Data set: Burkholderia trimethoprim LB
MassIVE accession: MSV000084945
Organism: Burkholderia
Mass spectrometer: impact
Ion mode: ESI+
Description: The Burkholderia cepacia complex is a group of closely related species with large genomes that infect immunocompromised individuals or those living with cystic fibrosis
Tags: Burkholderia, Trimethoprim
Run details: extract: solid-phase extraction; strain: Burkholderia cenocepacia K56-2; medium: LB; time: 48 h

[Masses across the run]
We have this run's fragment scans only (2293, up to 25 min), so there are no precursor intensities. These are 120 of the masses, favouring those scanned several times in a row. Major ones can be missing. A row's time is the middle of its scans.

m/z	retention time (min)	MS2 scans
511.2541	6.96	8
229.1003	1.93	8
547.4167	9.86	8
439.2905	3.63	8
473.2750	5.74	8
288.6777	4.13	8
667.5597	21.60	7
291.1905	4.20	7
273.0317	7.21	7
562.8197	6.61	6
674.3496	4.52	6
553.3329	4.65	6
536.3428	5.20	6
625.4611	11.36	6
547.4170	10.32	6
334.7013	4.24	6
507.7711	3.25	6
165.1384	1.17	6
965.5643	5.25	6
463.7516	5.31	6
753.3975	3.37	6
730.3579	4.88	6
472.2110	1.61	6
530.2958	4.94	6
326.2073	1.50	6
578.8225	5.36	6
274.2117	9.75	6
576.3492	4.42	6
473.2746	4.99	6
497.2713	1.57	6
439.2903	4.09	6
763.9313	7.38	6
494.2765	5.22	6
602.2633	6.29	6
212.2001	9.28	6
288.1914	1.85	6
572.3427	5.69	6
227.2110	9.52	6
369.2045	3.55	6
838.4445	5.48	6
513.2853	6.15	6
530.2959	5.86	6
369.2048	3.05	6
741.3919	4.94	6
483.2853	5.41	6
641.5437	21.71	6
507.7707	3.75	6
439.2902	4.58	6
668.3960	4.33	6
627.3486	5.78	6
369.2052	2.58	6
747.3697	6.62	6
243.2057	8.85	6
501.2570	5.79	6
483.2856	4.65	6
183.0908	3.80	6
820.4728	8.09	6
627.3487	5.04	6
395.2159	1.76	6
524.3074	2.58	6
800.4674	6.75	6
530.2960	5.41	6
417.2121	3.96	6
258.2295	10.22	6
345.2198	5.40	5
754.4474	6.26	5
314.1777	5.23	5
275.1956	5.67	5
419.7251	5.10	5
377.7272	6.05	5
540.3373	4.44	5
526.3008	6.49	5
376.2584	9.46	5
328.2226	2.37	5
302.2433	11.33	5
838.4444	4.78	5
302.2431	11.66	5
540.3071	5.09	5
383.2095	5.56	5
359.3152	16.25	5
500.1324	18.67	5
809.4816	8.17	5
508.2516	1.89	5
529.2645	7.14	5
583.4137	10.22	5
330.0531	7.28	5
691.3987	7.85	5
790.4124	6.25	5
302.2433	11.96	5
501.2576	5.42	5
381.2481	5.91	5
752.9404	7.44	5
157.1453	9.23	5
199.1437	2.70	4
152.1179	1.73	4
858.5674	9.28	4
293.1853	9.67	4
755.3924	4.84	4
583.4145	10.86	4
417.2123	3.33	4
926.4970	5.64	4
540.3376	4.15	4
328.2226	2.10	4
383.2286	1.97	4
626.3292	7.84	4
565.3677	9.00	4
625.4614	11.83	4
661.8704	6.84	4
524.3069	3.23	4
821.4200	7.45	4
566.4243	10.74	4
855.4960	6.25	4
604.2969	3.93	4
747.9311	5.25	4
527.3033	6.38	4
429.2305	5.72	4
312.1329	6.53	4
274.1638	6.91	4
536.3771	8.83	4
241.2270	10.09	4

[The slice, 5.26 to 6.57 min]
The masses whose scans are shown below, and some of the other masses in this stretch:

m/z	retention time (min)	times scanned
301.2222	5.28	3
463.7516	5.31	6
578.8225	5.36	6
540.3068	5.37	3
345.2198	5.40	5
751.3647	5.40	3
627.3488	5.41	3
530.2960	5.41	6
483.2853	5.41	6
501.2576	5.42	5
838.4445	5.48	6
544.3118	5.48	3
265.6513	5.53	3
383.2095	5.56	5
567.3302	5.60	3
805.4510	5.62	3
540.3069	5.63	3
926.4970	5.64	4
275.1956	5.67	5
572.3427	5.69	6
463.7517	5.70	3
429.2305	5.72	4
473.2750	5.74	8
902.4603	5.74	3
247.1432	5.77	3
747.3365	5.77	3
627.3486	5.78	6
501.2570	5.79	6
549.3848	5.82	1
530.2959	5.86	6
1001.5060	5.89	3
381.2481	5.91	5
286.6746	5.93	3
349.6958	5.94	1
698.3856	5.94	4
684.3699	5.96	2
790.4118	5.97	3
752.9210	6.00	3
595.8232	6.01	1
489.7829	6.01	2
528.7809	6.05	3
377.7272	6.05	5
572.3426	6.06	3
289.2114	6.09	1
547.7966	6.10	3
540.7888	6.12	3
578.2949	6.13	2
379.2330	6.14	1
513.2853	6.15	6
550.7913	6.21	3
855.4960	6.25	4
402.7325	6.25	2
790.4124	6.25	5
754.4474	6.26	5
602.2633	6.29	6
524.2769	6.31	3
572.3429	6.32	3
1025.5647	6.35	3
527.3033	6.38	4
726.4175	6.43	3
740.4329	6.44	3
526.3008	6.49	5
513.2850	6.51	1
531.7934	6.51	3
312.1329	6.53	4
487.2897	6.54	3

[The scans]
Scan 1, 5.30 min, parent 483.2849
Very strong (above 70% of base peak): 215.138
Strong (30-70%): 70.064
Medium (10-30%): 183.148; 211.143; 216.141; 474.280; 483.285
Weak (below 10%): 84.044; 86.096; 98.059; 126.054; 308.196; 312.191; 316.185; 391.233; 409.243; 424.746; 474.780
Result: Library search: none. Formula: undetermined. Fragments with one fitting formula: 86.096 C5H12N+, 70.064 C4H8N+. Often a marker: 70.064 (proline immonium); isomers are possible.

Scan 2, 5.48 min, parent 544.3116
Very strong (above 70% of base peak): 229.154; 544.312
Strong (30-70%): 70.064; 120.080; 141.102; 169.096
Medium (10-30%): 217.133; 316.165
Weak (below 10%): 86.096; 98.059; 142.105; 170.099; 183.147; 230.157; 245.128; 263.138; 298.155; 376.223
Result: C28H42N5O6+; most likely C28H41N5O6 as [M+H]+. No structure assigned. Class: Polypeptides.
Ranked candidates for C28H41N5O6 [M+H]+: CC(C)CC(NC(=O)C1CCCN1C(=O)C(Cc1ccccc1)NC(=O)C1CCCN1C(=O)C(C)N)C(=O)O (in silico): 0.06 | CCC(C)C(NC(=O)C1CCCN1C(=O)C(Cc1ccccc1)NC(=O)C1CCCN1C(=O)C(C)N)C(=O)O (in silico): 0.06 | other: 0.88
Peak formulas, by exact mass: m/z 70.064 C4H8N+ | m/z 120.080 C8H10N+ | m/z 141.102 C7H13N2O+ | m/z 169.096 C8H13N2O2+ | m/z 183.147 C10H19N2O+ | m/z 217.133 C13H17N2O+ | m/z 229.154 C11H21N2O3+ | m/z 245.128 C14H17N2O2+ | m/z 316.165 C17H22N3O3+ | m/z 544.312 precursor

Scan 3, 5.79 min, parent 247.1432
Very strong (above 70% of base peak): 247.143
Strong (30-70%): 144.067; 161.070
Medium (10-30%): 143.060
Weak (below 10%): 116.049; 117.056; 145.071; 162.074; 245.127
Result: Tentative composition C14H19N2O2+.
Peak formulas, by exact mass: m/z 116.049 C8H6N+ | m/z 143.060 C9H7N2+ | m/z 144.067 C9H8N2+• | m/z 161.070 C9H9N2O+ loss of C5H10O | m/z 247.143 precursor

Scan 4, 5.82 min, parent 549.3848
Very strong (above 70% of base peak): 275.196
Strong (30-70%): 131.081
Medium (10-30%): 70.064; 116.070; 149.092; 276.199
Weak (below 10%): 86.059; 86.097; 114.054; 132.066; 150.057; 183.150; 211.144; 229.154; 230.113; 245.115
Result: Composition C26H53N4O8+; not identified further. Class: Carboxylic acids and derivatives.
Peak formulas, by exact mass: m/z 70.064 C4H8N+ | m/z 86.059 C4H8NO+ | m/z 86.097 C5H12N+ | m/z 114.054 C5H8NO2+ | m/z 116.070 C5H10NO2+ | m/z 131.081 C5H11N2O2+ | m/z 149.092 C5H13N2O3+ | m/z 211.144 C11H19N2O2+ | m/z 229.154 C11H21N2O3+ | m/z 230.113 C9H16N3O4+ | m/z 275.196 C13H27N2O4+

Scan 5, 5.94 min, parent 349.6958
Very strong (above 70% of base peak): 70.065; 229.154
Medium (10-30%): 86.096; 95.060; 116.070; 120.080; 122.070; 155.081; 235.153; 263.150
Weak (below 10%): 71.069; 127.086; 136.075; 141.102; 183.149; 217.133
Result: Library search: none. Formula: undetermined. Fragments with one fitting formula: 136.075 C8H10NO+, 122.070 C6H8N3+, 120.080 C8H10N+, 116.070 C5H10NO2+, 95.060 C5H7N2+, 86.096 C5H12N+, 70.065 C4H8N+. Often a marker: 120.080 (phenylalanine immonium), 86.096 (leucine or isoleucine immonium), 70.065 (proline immonium); isomers are possible.

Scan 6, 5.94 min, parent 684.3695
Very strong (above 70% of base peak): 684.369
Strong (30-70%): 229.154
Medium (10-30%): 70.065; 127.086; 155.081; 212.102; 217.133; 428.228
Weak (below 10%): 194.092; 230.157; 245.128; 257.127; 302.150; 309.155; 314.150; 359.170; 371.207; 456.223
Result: C34H50N7O8+; most likely C34H49N7O8 as [M+H]+. No structure assigned. Class: Polypeptides.
Peak formulas, by exact mass: m/z 70.065 C4H8N+ | m/z 127.086 C6H11N2O+ | m/z 155.081 C7H11N2O2+ | m/z 194.092 C9H12N3O2+ | m/z 212.102 C9H14N3O3+ | m/z 217.133 C13H17N2O+ | m/z 229.154 C11H21N2O3+ | m/z 245.128 C14H17N2O2+ | m/z 257.127 C15H17N2O2+ | m/z 428.228 C22H30N5O4+ | m/z 456.223 C23H30N5O5+ | m/z 684.369 precursor

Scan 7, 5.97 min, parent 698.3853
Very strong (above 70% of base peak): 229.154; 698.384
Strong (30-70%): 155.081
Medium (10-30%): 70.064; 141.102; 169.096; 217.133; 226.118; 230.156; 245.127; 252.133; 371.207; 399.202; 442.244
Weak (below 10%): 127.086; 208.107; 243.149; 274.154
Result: C35H52N7O8+; most likely C35H51N7O8 as [M+H]+. No structure assigned. Class: Polypeptides.
Peak formulas, by exact mass: m/z 70.064 C4H8N+ | m/z 127.086 C6H11N2O+ | m/z 141.102 C7H13N2O+ | m/z 155.081 C7H11N2O2+ | m/z 169.096 C8H13N2O2+ | m/z 208.107 C10H14N3O2+ | m/z 217.133 C13H17N2O+ | m/z 226.118 C10H16N3O3+ | m/z 229.154 C11H21N2O3+ | m/z 243.149 C15H19N2O+ | m/z 245.127 C14H17N2O2+ | m/z 252.133 C12H18N3O3+ | m/z 274.154 C15H20N3O2+ | m/z 698.384 precursor

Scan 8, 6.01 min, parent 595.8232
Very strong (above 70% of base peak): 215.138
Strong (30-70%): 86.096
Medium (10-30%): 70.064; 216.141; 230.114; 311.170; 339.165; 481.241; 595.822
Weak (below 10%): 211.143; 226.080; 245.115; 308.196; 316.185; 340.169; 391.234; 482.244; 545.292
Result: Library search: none. Formula: undetermined. Fragments with one fitting formula: 86.096 C5H12N+, 70.064 C4H8N+. Often a marker: 86.096 (leucine or isoleucine immonium), 70.064 (proline immonium); isomers are possible.

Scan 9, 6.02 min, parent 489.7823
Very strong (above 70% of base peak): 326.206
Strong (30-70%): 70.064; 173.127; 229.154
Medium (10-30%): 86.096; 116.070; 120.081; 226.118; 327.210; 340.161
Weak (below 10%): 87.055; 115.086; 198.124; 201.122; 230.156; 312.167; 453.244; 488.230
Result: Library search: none. Formula: undetermined. Fragments with one fitting formula: 120.081 C8H10N+, 116.070 C5H10NO2+, 115.086 C5H11N2O+, 87.055 C3H7N2O+, 86.096 C5H12N+, 70.064 C4H8N+. Often a marker: 86.096 (leucine or isoleucine immonium), 70.064 (proline immonium); isomers are possible.

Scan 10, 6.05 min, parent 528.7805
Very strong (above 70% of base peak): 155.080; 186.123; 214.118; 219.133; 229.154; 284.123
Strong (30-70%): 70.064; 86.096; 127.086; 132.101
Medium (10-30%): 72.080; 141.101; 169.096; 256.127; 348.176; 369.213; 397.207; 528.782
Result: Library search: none. Formula: undetermined. Fragments with one fitting formula: 86.096 C5H12N+, 72.080 C4H10N+, 70.064 C4H8N+. Often a marker: 86.096 (leucine or isoleucine immonium), 70.064 (proline immonium); isomers are possible.

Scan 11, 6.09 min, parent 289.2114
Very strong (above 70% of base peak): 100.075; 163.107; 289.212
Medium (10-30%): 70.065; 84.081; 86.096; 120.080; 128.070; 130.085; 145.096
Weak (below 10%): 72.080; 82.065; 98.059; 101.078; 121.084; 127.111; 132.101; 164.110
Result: C14H29N2O4+; most likely C14H28N2O4 as [M+H]+. No structure assigned. Class: Carboxylic acids and derivatives.
Peak formulas, by exact mass: m/z 70.065 C4H8N+ | m/z 72.080 C4H10N+ | m/z 82.065 C5H8N+ | m/z 84.081 C5H10N+ | m/z 86.096 C5H12N+ | m/z 98.059 C5H8NO+ | m/z 100.075 C5H10NO+ | m/z 120.080 C8H10N+ | m/z 127.111 C8H15O+ | m/z 128.070 C6H10NO2+ | m/z 130.085 C6H12NO2+ | m/z 132.101 C6H14NO2+ | m/z 145.096 C6H13N2O2+ | m/z 163.107 C6H15N2O3+ | m/z 289.212 precursor

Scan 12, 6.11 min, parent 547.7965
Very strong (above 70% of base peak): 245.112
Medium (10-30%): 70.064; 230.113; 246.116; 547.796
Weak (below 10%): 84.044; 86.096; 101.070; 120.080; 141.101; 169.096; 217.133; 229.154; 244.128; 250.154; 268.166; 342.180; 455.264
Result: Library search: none. Formula: undetermined. Fragments with one fitting formula: 120.080 C8H10N+, 86.096 C5H12N+, 70.064 C4H8N+. Often a marker: 70.064 (proline immonium); isomers are possible.

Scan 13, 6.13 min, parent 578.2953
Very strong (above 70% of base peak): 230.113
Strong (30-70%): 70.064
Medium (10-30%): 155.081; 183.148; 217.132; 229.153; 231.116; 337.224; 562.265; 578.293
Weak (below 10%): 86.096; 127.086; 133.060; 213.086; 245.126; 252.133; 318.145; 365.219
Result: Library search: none. Formula: undetermined. Fragments with one fitting formula: 127.086 C6H11N2O+, 86.096 C5H12N+, 70.064 C4H8N+. Often a marker: 70.064 (proline immonium); isomers are possible.

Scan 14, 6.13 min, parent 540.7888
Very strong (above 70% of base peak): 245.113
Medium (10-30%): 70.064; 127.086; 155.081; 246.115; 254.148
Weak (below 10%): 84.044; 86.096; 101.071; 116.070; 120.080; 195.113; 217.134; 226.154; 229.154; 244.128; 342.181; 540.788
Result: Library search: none. Formula: undetermined. Fragments with one fitting formula: 120.080 C8H10N+, 101.071 C4H9N2O+, 86.096 C5H12N+, 84.044 C4H6NO+, 70.064 C4H8N+. Often a marker: 70.064 (proline immonium); isomers are possible.

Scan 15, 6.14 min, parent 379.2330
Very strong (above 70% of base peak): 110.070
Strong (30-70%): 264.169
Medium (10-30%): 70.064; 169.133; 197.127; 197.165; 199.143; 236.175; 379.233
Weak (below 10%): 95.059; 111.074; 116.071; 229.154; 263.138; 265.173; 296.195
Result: C19H31N4O4+; most likely C19H30N4O4 as [M+H]+. No structure assigned. Class: Carboxylic acids and derivatives.
Ranked candidates for C19H30N4O4 [M+H]+: CCCCCCCC(=O)NC(Cc1cnc[nH]1)C(=O)N1CCCC1C(=O)O (in silico): 0.19 | other: 0.81
Peak formulas, by exact mass: m/z 70.064 C4H8N+ | m/z 110.070 C5H8N3+ | m/z 169.133 C9H17N2O+ | m/z 197.127 C10H17N2O2+ | m/z 197.165 C11H21N2O+ | m/z 199.143 C10H19N2O2+ | m/z 236.175 C13H22N3O+ | m/z 263.138 C14H19N2O3+ | m/z 264.169 C14H22N3O2+ | m/z 379.233 precursor

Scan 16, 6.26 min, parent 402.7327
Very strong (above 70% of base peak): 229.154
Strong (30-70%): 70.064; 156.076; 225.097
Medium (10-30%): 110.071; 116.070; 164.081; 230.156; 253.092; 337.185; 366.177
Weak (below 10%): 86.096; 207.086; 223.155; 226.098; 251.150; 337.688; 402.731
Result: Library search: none. Formula: undetermined. Fragments with one fitting formula: 116.070 C5H10NO2+, 110.071 C5H8N3+, 86.096 C5H12N+, 70.064 C4H8N+. Often a marker: 110.071 (histidine immonium), 70.064 (proline immonium); isomers are possible.

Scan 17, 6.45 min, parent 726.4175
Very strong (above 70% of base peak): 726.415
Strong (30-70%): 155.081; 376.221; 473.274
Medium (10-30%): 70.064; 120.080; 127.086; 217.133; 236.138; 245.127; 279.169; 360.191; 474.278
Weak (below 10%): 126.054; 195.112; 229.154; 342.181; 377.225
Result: C37H56N7O8+; most likely C37H55N7O8 as [M+H]+. No structure assigned.
Peak formulas, by exact mass: m/z 70.064 C4H8N+ | m/z 120.080 C8H10N+ | m/z 126.054 C6H8NO2+ | m/z 127.086 C6H11N2O+ | m/z 155.081 C7H11N2O2+ | m/z 195.112 C10H15N2O2+ | m/z 217.133 C13H17N2O+ | m/z 229.154 C11H21N2O3+ | m/z 236.138 C12H18N3O2+ | m/z 245.127 C14H17N2O2+ | m/z 279.169 C15H23N2O3+ | m/z 342.181 C19H24N3O3+ | m/z 473.274 C25H37N4O5+ | m/z 726.415 precursor

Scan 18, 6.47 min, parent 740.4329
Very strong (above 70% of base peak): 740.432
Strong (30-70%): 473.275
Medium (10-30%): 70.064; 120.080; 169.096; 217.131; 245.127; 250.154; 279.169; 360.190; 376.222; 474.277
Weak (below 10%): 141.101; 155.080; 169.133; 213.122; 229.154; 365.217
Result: C38H58N7O8+; most likely C38H57N7O8 as [M+H]+. No structure assigned.
Peak formulas, by exact mass: m/z 70.064 C4H8N+ | m/z 120.080 C8H10N+ | m/z 141.101 C7H13N2O+ | m/z 155.080 C7H11N2O2+ | m/z 169.096 C8H13N2O2+ | m/z 169.133 C9H17N2O+ | m/z 213.122 C10H17N2O3+ | m/z 229.154 C11H21N2O3+ | m/z 245.127 C14H17N2O2+ | m/z 250.154 C13H20N3O2+ | m/z 279.169 C15H23N2O3+ | m/z 740.432 precursor

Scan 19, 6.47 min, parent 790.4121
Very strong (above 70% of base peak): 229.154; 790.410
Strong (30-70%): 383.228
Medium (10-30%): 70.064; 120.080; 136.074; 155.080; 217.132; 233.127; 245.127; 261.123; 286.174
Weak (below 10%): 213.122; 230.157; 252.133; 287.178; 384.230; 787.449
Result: Likely CCC(C)C(NC(=O)C1CCCN1C(=O)CNC(=O)C1CCCN1C(=O)C(Cc1ccccc1)NC(=O)C1CCCN1C(=O)C(N)Cc1ccc(O)cc1)C(=O)O or a close isomer (C41H55N7O9, [M+H]+).
Peak formulas, by exact mass: m/z 70.064 C4H8N+ | m/z 120.080 C8H10N+ | m/z 136.074 C8H10NO+ | m/z 155.080 C7H11N2O2+ | m/z 213.122 C10H17N2O3+ | m/z 217.132 C13H17N2O+ | m/z 229.154 C11H21N2O3+ | m/z 233.127 C13H17N2O2+ | m/z 245.127 C14H17N2O2+ | m/z 252.133 C12H18N3O3+ | m/z 261.123 C14H17N2O3+ | m/z 286.174 C13H24N3O4+ | m/z 790.410 precursor

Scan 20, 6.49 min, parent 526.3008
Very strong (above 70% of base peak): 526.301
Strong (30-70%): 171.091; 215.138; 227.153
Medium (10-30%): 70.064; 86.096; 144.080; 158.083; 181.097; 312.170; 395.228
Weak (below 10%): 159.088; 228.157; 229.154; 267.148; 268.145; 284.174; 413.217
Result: Tentative composition C28H40N5O5+.
Ranked candidates for C28H39N5O5 [M+H]+: CC(C)CC1NC(C(=O)NCC(=O)N2CCCC2C(=O)NC(C(=O)O)C(C)C)Cc2c[nH]c3cccc1c23 (in silico): 0.11 | other: 0.89
Peak formulas, by exact mass: m/z 70.064 C4H8N+ | m/z 86.096 C5H12N+ | m/z 144.080 C10H10N+ | m/z 158.083 C10H10N2+• | m/z 171.091 C11H11N2+ | m/z 181.097 C9H13N2O2+ | m/z 215.138 C10H19N2O3+ | m/z 227.153 C15H19N2+ | m/z 229.154 C11H21N2O3+ | m/z 267.148 C17H19N2O+ | m/z 268.145 C18H20O2+• | m/z 284.174 C17H22N3O+ | m/z 312.170 C18H22N3O2+ | m/z 395.228 C19H31N4O5+ | m/z 413.217 C22H29N4O4+ | m/z 526.301 precursor

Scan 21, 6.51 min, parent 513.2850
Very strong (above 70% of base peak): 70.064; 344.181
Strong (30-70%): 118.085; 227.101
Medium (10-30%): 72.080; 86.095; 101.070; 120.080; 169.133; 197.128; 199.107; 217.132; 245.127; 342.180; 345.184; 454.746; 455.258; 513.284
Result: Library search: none. Formula: undetermined. Fragments with one fitting formula: 120.080 C8H10N+, 118.085 C5H12NO2+, 101.070 C4H9N2O+, 86.095 C5H12N+, 72.080 C4H10N+, 70.064 C4H8N+. Often a marker: 120.080 (phenylalanine immonium), 86.095 (leucine or isoleucine immonium), 70.064 (proline immonium); isomers are possible.

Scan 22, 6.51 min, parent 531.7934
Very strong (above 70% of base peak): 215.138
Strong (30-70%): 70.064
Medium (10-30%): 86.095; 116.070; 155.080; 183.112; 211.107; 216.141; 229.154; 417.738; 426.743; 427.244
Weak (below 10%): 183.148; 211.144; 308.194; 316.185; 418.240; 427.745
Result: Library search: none. Formula: undetermined. Fragments with one fitting formula: 116.070 C5H10NO2+, 86.095 C5H12N+, 70.064 C4H8N+. Often a marker: 70.064 (proline immonium); isomers are possible.

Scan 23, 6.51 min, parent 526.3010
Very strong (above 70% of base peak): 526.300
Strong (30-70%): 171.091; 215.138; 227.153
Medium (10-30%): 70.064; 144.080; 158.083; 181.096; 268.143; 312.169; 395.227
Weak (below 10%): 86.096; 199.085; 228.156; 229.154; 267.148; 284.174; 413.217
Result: Tentative composition C28H40N5O5+.
Ranked candidates for C28H39N5O5 [M+H]+: CC(C)CC1NC(C(=O)NCC(=O)N2CCCC2C(=O)NC(C(=O)O)C(C)C)Cc2c[nH]c3cccc1c23 (in silico): 0.11 | other: 0.89
Peak formulas, by exact mass: m/z 70.064 C4H8N+ | m/z 86.096 C5H12N+ | m/z 144.080 C10H10N+ | m/z 158.083 C10H10N2+• | m/z 171.091 C11H11N2+ | m/z 181.096 C9H13N2O2+ | m/z 199.085 C12H11N2O+ | m/z 215.138 C10H19N2O3+ | m/z 227.153 C15H19N2+ | m/z 229.154 C11H21N2O3+ | m/z 267.148 C17H19N2O+ | m/z 268.143 C16H18N3O+ | m/z 284.174 C17H22N3O+ | m/z 312.169 C18H22N3O2+ | m/z 395.227 C19H31N4O5+ | m/z 413.217 C22H29N4O4+ | m/z 526.300 precursor

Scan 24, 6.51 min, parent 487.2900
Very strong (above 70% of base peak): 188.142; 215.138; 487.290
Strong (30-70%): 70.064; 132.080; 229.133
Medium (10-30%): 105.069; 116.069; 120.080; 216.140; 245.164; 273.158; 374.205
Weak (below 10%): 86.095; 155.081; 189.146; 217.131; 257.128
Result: C26H39N4O5+; most likely C26H38N4O5 as [M+H]+. No structure assigned. This scan alone may not settle the call.
Peak formulas, by exact mass: m/z 70.064 C4H8N+ | m/z 86.095 C5H12N+ | m/z 105.069 C8H9+ | m/z 116.069 C5H10NO2+ | m/z 120.080 C8H10N+ | m/z 132.080 C9H10N+ | m/z 155.081 C7H11N2O2+ | m/z 188.142 C13H18N+ | m/z 215.138 C10H19N2O3+ | m/z 217.131 C13H17N2O+ | m/z 229.133 C14H17N2O+ | m/z 245.164 C15H21N2O+ | m/z 257.128 C15H17N2O2+ | m/z 273.158 C16H21N2O2+ | m/z 374.205 C20H28N3O4+ | m/z 487.290 precursor

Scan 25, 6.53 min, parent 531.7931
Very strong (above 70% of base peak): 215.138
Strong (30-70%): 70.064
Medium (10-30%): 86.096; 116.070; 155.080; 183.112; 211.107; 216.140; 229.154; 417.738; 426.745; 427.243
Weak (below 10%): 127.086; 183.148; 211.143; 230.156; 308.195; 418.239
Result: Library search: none. Formula: undetermined. Fragments with one fitting formula: 127.086 C6H11N2O+, 116.070 C5H10NO2+, 86.096 C5H12N+, 70.064 C4H8N+. Often a marker: 70.064 (proline immonium); isomers are possible.

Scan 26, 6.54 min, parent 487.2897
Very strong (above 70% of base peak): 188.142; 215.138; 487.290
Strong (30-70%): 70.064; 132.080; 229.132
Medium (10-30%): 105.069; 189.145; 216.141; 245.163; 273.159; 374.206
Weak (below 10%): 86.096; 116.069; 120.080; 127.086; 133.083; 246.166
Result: C26H39N4O5+; most likely C26H38N4O5 as [M+H]+. No structure assigned. This scan alone may not settle the call.
Peak formulas, by exact mass: m/z 70.064 C4H8N+ | m/z 86.096 C5H12N+ | m/z 105.069 C8H9+ | m/z 116.069 C5H10NO2+ | m/z 120.080 C8H10N+ | m/z 127.086 C6H11N2O+ | m/z 132.080 C9H10N+ | m/z 188.142 C13H18N+ | m/z 215.138 C10H19N2O3+ | m/z 229.132 C14H17N2O+ | m/z 245.163 C15H21N2O+ | m/z 273.159 C16H21N2O2+ | m/z 374.206 C20H28N3O4+ | m/z 487.290 precursor

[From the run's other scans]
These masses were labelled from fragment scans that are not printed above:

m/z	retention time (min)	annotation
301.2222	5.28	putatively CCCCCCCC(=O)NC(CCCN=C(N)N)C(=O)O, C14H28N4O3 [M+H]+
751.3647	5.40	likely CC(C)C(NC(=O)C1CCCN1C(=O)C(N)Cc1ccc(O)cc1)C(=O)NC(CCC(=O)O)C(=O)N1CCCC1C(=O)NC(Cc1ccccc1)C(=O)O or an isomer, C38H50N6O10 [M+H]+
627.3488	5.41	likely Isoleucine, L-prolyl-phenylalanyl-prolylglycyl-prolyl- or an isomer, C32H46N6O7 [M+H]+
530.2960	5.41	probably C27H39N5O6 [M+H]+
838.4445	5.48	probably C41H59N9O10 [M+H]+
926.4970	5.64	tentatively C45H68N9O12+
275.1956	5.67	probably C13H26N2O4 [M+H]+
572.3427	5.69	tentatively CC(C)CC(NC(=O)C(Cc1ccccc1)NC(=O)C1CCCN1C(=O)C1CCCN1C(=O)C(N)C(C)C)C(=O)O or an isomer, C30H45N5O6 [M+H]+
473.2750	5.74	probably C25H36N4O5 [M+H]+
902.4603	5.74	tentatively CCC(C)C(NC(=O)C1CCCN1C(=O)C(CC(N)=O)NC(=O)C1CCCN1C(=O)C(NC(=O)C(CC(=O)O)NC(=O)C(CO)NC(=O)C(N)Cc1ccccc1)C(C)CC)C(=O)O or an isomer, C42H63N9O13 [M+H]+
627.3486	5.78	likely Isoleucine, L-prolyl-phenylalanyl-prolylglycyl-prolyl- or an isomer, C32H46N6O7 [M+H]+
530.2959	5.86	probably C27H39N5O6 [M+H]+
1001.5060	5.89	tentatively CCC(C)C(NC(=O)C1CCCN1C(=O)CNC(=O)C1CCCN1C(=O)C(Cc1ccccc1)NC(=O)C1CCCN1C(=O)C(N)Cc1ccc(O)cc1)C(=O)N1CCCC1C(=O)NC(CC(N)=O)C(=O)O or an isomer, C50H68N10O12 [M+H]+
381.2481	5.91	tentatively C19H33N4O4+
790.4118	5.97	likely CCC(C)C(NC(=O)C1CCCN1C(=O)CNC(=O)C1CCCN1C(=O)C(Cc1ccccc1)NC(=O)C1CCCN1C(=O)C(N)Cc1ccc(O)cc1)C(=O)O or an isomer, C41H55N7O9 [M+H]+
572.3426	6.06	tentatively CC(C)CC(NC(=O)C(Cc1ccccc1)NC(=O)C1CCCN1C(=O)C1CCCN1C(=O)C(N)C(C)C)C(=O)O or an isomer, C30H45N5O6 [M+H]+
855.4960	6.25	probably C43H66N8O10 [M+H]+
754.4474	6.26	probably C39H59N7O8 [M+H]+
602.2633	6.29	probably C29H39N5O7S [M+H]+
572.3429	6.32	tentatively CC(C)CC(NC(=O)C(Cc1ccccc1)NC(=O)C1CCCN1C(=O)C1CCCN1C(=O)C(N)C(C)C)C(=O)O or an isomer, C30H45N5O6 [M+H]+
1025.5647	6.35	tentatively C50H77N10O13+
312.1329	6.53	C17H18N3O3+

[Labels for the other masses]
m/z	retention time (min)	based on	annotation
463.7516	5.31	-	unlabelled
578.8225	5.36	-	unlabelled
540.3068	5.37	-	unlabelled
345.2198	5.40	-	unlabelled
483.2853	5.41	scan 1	unlabelled
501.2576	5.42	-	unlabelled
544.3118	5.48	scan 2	probably C28H41N5O6 [M+H]+
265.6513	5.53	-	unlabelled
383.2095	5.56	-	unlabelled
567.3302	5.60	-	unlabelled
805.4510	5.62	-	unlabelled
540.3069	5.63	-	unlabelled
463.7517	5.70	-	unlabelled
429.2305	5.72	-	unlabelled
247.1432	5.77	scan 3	tentatively C14H19N2O2+
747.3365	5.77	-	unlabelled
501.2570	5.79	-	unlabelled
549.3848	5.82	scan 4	C26H53N4O8+
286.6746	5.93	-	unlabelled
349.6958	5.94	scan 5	unlabelled
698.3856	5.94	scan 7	probably C35H51N7O8 [M+H]+
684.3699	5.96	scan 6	probably C34H49N7O8 [M+H]+
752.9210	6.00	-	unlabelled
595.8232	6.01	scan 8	unlabelled
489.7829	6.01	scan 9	unlabelled
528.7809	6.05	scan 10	unlabelled
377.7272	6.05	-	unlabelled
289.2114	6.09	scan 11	probably C14H28N2O4 [M+H]+
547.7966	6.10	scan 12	unlabelled
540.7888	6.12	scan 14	unlabelled
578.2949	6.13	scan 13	unlabelled
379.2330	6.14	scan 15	probably C19H30N4O4 [M+H]+
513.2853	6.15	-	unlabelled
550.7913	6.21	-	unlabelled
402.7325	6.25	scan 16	unlabelled
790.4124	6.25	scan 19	likely CCC(C)C(NC(=O)C1CCCN1C(=O)CNC(=O)C1CCCN1C(=O)C(Cc1ccccc1)NC(=O)C1CCCN1C(=O)C(N)Cc1ccc(O)cc1)C(=O)O or an isomer, C41H55N7O9 [M+H]+
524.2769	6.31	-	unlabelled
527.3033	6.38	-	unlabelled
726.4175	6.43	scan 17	probably C37H55N7O8 [M+H]+
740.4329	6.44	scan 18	probably C38H57N7O8 [M+H]+
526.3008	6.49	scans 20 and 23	tentatively C28H40N5O5+
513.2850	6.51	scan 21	unlabelled
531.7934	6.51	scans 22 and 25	unlabelled
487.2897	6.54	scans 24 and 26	probably C26H38N4O5 [M+H]+